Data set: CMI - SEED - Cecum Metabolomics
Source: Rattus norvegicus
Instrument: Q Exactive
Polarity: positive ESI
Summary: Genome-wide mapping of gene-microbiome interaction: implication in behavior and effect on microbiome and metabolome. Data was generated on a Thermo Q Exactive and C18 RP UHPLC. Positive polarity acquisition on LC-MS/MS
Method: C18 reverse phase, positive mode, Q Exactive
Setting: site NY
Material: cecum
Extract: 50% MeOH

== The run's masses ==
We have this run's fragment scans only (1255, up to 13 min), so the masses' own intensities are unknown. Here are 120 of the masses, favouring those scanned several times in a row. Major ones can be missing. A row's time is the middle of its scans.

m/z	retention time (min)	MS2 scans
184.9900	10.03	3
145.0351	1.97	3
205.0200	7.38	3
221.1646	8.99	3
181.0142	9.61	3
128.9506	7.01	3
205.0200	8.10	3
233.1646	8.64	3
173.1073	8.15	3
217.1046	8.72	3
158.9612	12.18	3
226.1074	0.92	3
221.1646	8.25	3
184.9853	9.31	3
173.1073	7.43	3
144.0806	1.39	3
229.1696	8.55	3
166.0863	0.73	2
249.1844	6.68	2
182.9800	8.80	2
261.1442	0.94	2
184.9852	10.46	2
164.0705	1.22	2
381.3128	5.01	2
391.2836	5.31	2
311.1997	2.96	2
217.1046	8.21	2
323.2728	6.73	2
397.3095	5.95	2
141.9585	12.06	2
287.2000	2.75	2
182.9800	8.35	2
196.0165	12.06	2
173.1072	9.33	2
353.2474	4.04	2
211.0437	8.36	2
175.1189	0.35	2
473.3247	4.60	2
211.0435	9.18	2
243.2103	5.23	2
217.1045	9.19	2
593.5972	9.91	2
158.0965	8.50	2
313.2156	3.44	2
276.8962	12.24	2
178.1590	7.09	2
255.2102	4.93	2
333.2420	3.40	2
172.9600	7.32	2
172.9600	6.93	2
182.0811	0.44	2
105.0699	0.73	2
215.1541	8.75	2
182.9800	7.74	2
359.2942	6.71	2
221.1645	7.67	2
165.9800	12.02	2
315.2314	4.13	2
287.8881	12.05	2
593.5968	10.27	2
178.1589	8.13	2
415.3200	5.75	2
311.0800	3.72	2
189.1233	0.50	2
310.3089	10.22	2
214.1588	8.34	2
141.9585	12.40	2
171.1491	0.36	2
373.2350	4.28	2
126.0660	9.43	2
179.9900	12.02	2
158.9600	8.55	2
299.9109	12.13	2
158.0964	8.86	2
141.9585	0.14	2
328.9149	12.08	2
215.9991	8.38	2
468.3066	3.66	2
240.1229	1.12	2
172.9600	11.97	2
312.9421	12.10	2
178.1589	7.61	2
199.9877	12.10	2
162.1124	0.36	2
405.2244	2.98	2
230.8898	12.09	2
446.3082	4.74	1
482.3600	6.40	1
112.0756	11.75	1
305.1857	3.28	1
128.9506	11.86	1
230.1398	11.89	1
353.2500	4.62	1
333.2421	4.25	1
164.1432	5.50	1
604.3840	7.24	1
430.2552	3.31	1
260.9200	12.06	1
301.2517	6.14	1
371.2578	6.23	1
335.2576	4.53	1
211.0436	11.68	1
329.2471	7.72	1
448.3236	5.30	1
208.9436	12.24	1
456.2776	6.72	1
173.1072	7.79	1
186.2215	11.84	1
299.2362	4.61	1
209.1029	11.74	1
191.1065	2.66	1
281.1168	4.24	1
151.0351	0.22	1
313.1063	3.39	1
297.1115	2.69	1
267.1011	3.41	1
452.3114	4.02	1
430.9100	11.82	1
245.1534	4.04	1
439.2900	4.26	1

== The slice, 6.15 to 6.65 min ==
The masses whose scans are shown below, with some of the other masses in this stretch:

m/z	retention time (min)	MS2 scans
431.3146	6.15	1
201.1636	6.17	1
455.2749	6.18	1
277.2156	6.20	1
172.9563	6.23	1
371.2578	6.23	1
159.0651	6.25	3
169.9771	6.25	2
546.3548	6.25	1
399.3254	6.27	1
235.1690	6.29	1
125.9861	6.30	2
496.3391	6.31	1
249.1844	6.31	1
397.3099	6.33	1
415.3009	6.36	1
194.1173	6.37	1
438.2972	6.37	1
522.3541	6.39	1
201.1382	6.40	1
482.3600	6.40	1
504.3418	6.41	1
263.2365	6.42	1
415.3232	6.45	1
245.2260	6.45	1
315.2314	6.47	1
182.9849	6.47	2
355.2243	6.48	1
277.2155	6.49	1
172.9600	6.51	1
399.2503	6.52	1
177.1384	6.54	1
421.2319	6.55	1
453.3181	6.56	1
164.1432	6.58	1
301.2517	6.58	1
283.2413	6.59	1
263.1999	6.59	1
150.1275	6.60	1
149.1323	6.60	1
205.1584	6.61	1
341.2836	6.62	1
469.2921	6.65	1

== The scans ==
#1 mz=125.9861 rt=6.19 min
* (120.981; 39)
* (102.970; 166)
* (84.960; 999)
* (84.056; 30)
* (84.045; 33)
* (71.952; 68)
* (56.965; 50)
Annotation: Likely calcium adduct ion: CaC3H4NO2+. (p = 0.65)

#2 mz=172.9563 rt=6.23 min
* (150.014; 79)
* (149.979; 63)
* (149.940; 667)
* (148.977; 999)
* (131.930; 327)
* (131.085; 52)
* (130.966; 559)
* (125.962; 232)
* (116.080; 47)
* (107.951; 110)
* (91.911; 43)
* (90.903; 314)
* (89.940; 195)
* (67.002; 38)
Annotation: Likely inorganic or metal-containing ion. (p = 0.80)

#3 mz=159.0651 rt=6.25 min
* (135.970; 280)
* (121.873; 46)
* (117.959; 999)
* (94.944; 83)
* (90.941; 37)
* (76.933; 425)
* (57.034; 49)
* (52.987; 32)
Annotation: Likely inorganic or metal-containing ion. (p = 0.80)

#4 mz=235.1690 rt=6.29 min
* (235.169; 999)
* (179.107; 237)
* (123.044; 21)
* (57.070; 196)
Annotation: Likely 3,5-Ditert-butyl-4-hydroxybenzaldehyde, CC(C)(C)c1cc(C=O)cc(C(C)(C)C)c1O (C15H22O2, [M+H]+). (p = 0.88).
Chance of each structure for C15H22O2 [M+H]+: 3,5-Ditert-butyl-4-hydroxybenzaldehyde, CC(C)(C)c1cc(C=O)cc(C(C)(C)C)c1O: 0.88; 3,5-Di-tert-butylsalicylaldehyde, CC(C)(C)c1cc(C=O)c(O)c(C(C)(C)C)c1: 0.06; not listed: 0.06
Peaks: 235.169 = C15H23O2+ precursor; 179.107 = C11H15O2+ (*c1cc(C=O)cc(C(C)(C)C)c1O); 123.044 = C7H7O2+ (loss of C8H16); 57.070 = C4H9+ (*C(C)(C)C)

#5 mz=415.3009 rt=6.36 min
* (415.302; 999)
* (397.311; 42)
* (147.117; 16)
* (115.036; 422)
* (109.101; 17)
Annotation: Tentative composition C21H44NaO6+. This scan alone may not settle the call. (p = 0.84).
Peaks: 415.302 = C21H44NaO6+ precursor; 115.036 = C3H8NaO3+; 109.101 = C8H13+

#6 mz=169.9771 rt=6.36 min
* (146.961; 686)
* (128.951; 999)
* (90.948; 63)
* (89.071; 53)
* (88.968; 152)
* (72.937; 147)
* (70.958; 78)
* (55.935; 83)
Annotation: Likely inorganic or metal-containing ion. (p = 0.80)

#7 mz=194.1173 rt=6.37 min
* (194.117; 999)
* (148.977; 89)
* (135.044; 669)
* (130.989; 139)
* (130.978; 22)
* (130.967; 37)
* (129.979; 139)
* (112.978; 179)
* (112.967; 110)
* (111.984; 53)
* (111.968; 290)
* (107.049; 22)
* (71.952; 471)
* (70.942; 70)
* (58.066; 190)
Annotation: C11H16NO2+; most likely C11H16NO2 as [M]+. No structure assigned.

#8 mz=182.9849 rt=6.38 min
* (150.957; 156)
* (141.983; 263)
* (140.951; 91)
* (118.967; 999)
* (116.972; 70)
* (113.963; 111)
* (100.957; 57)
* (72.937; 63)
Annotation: Likely inorganic or metal-containing ion. (p = 0.80)

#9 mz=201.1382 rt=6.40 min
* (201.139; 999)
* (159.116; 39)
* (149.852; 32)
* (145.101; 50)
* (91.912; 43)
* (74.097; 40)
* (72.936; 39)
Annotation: C13H17N2+; most likely C13H16N2 as [M+H]+. No structure assigned. (p = 0.83).
Peaks: 201.139 = C13H17N2+ precursor; 159.116 = C12H15+ (loss of CH2N2); 145.101 = C11H13+ (loss of C2H4N2); 74.097 = C4H12N+ (loss of C9H5N)

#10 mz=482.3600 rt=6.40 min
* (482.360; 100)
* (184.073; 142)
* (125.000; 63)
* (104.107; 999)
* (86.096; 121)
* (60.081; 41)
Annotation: LPC O-16:0, C24H52NO6P, [M+H]+ (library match). Class: ether lysophosphatidylcholine.
Peaks: 482.360 = C24H53NO6P+ precursor; 184.073 = C5H15NO4P+; 125.000 = C2H6O4P+; 104.107 = C5H14NO+; 86.096 = C5H12N+; 60.081 = C3H10N+

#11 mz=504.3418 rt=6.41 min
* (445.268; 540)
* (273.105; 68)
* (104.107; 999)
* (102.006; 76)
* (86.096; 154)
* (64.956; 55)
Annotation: Elutes with scan 10, and together they fit one molecule, C24H52NO6P, as [M+H]+ there and [M+Na]+ here. Tentatively the lipid LPC O-16:0 (C24H52NO6P, [M+Na]+). (p = 0.63).
Peaks: 445.268 = C21H43NaO6P+ (loss of C3H9N); 104.107 = C5H14NO+; 86.096 = C5H12N+

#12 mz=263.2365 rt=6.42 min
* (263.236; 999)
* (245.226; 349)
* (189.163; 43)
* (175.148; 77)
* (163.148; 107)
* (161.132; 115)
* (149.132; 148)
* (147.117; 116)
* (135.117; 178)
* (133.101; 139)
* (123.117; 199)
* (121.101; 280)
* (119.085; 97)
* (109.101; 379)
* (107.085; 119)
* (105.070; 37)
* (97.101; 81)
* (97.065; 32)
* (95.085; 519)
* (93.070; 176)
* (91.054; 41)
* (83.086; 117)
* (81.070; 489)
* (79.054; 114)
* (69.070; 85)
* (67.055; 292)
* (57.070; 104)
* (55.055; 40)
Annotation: Ion formula C18H31O+; adduct and structure open. (p = 1.00). Class: Fatty Acyls.
Peaks: 263.236 = C18H31O+ precursor; 245.226 = C18H29+ (loss of H2O); 189.163 = C14H21+ (loss of C4H10O); 175.148 = C13H19+ (loss of C5H12O); 163.148 = C12H19+ (loss of C6H12O); 161.132 = C12H17+ (loss of C6H14O); 149.132 = C11H17+ (loss of C7H14O); 147.117 = C11H15+ (loss of C7H16O); 135.117 = C10H15+ (loss of C8H16O); 133.101 = C10H13+ (loss of C8H18O); 123.117 = C9H15+ (loss of C9H16O); 121.101 = C9H13+ (loss of C9H18O); 119.085 = C9H11+ (loss of C9H20O); 109.101 = C8H13+ (loss of C10H18O); 107.085 = C8H11+ (loss of C10H20O); 105.070 = C8H9+ (loss of C10H22O); 97.101 = C7H13+ (loss of C11H18O); 97.065 = C6H9O+ (loss of C12H22); 95.085 = C7H11+ (loss of C11H20O); 93.070 = C7H9+ (loss of C11H22O); 91.054 = C7H7+ (loss of C11H24O); 83.086 = C6H11+ (loss of C12H20O); 81.070 = C6H9+ (loss of C12H22O); 79.054 = C6H7+ (loss of C12H24O); 69.070 = C5H9+ (loss of C13H22O); 67.055 = C5H7+ (loss of C13H24O); 57.070 = C4H9+; 55.055 = C4H7+

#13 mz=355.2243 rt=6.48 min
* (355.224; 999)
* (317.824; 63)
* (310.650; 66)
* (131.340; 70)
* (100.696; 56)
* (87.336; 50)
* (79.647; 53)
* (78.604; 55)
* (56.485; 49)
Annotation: Tentative composition C21H32NaO3+. This scan alone may not settle the call.

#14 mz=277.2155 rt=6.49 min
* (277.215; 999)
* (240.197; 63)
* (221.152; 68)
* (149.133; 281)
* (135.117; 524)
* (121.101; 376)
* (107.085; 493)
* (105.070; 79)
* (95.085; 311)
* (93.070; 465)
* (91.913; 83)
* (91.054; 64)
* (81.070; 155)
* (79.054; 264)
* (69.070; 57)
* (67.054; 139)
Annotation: Ion formula C18H29O2+; adduct and structure open. (p = 1.00). Class: Fatty Acyls.
Peaks: 277.215 = C18H29O2+ precursor; 149.133 = C11H17+ (loss of C7H12O2); 135.117 = C10H15+ (loss of C8H14O2); 121.101 = C9H13+ (loss of C9H16O2); 107.085 = C8H11+ (loss of C10H18O2); 105.070 = C8H9+ (loss of C10H20O2); 95.085 = C7H11+ (loss of C11H18O2); 93.070 = C7H9+ (loss of C11H20O2); 91.054 = C7H7+ (loss of C11H22O2); 81.070 = C6H9+ (loss of C12H20O2); 79.054 = C6H7+ (loss of C12H22O2); 69.070 = C5H9+; 67.054 = C5H7+

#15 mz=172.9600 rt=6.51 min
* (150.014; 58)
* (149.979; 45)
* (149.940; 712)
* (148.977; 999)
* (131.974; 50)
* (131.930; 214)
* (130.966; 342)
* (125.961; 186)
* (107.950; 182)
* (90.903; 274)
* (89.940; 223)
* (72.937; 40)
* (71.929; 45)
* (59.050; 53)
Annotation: Likely inorganic or metal-containing ion. (p = 0.80)

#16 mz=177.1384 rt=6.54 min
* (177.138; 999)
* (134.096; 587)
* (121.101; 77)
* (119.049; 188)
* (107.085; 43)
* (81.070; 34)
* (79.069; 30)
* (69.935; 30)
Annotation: C11H17N2+; most likely C11H16N2 as [M+H]+. No structure assigned. (p = 0.87).
Chance of each structure for C11H16N2 [M+H]+: 1-(3-Methylphenyl)piperazine, Cc1cccc(N2CCNCC2)c1: 0.20; 1-(4-methylphenyl)piperazine, Cc1ccc(N2CCNCC2)cc1: 0.05; Ortho-Methylphenylpiperazine, Cc1ccccc1N1CCNCC1: 0.03; 1-methyl-3-phenylpiperazine, CN1CCNC(c2ccccc2)C1: 0.03; not listed: 0.69
Peaks: 177.138 = C11H17N2+ precursor; 134.096 = C9H12N+ (loss of C2H5N); 121.101 = C9H13+ (loss of C2H4N2); 107.085 = C8H11+ (loss of C3H6N2); 81.070 = C6H9+ (loss of C5H8N2)

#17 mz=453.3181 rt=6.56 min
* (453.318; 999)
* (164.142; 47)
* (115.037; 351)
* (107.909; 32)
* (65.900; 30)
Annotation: Tentative composition C24H46NaO6+. (p = 0.55).
Chance of each structure for C24H46O6 [M+Na]+: Sorbitan stearate, CCCCCCCCCCCCCCCCCC(=O)OCC(O)C1OCC(O)C1O: 0.27; not listed: 0.73
Peaks: 453.318 = C24H46NaO6+ precursor; 115.037 = C3H8NaO3+

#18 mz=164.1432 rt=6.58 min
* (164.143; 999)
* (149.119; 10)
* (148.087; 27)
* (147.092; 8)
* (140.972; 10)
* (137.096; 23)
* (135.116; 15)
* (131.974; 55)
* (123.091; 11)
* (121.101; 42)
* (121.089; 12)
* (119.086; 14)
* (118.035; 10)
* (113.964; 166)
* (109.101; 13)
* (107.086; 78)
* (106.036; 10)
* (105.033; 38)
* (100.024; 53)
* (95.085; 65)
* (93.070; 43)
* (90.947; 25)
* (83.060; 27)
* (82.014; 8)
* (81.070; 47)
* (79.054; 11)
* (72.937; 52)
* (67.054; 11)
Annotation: Likely inorganic or metal-containing ion. This scan alone may not settle the call. (p = 0.78)

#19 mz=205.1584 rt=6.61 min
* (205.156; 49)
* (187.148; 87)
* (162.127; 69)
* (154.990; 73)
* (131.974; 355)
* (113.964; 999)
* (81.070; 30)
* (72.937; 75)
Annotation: Ion formula C14H21O+; adduct and structure open. Some main peaks are unassigned, so the spectrum may be mixed.

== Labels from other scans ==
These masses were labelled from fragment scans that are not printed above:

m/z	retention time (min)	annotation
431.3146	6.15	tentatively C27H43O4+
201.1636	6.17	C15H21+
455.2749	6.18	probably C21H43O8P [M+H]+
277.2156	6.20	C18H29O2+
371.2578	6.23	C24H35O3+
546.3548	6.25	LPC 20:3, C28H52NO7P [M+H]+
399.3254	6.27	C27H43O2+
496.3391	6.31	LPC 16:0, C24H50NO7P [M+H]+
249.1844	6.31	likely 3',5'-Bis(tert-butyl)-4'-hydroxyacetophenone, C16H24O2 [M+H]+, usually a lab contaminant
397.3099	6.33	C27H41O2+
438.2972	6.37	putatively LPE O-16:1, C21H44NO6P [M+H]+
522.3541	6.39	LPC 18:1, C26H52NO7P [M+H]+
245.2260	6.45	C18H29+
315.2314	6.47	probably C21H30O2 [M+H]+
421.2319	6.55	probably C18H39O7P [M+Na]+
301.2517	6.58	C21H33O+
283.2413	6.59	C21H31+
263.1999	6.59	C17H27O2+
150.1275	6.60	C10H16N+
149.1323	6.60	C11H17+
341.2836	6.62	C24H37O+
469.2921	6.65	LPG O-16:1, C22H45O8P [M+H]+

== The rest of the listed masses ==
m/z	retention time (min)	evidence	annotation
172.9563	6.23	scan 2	probably an inorganic or metal-containing ion
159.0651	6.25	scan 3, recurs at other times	probably an inorganic or metal-containing ion (perhaps background, or a peak's tail)
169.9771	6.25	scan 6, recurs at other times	probably an inorganic or metal-containing ion (perhaps background, or a peak's tail)
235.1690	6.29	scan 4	likely 3,5-Ditert-butyl-4-hydroxybenzaldehyde, C15H22O2 [M+H]+, usually a lab contaminant
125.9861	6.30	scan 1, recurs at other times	probably a calcium adduct ion (perhaps background, or a peak's tail)
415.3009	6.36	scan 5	tentatively C21H44NaO6+
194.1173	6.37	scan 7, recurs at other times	probably C11H16NO2 [M]+ (perhaps background, or a peak's tail)
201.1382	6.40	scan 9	probably C13H16N2 [M+H]+
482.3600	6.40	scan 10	putatively LPC O-16:0, C24H52NO6P [M+H]+
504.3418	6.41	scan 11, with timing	probably [M+Na]+ of the molecule that gives 482.3600 (putatively LPC O-16:0)
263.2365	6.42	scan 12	C18H31O+
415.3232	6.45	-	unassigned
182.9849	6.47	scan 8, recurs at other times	probably an inorganic or metal-containing ion (perhaps background, or a peak's tail)
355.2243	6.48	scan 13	tentatively C21H32NaO3+
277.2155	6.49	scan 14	C18H29O2+
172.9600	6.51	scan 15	probably an inorganic or metal-containing ion
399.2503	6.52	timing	probably [M+H]+ of the molecule that gives 421.2319 (C18H39O7P)
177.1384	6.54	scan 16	probably C11H16N2 [M+H]+
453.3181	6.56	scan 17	tentatively C24H46NaO6+
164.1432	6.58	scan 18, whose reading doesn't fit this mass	unassigned
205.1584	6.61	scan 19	probably C14H21O+ (the spectrum may be mixed)

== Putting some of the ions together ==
- At 6.40 min, 2 masses probably come from one molecule, putatively LPC O-16:0 (C24H52NO6P): 482.3600 [M+H]+ and 504.3418 [M+Na]+.
- At 6.55 min, 2 masses probably come from one molecule, C18H39O7P: 421.2319 [M+Na]+ and 399.2503 [M+H]+.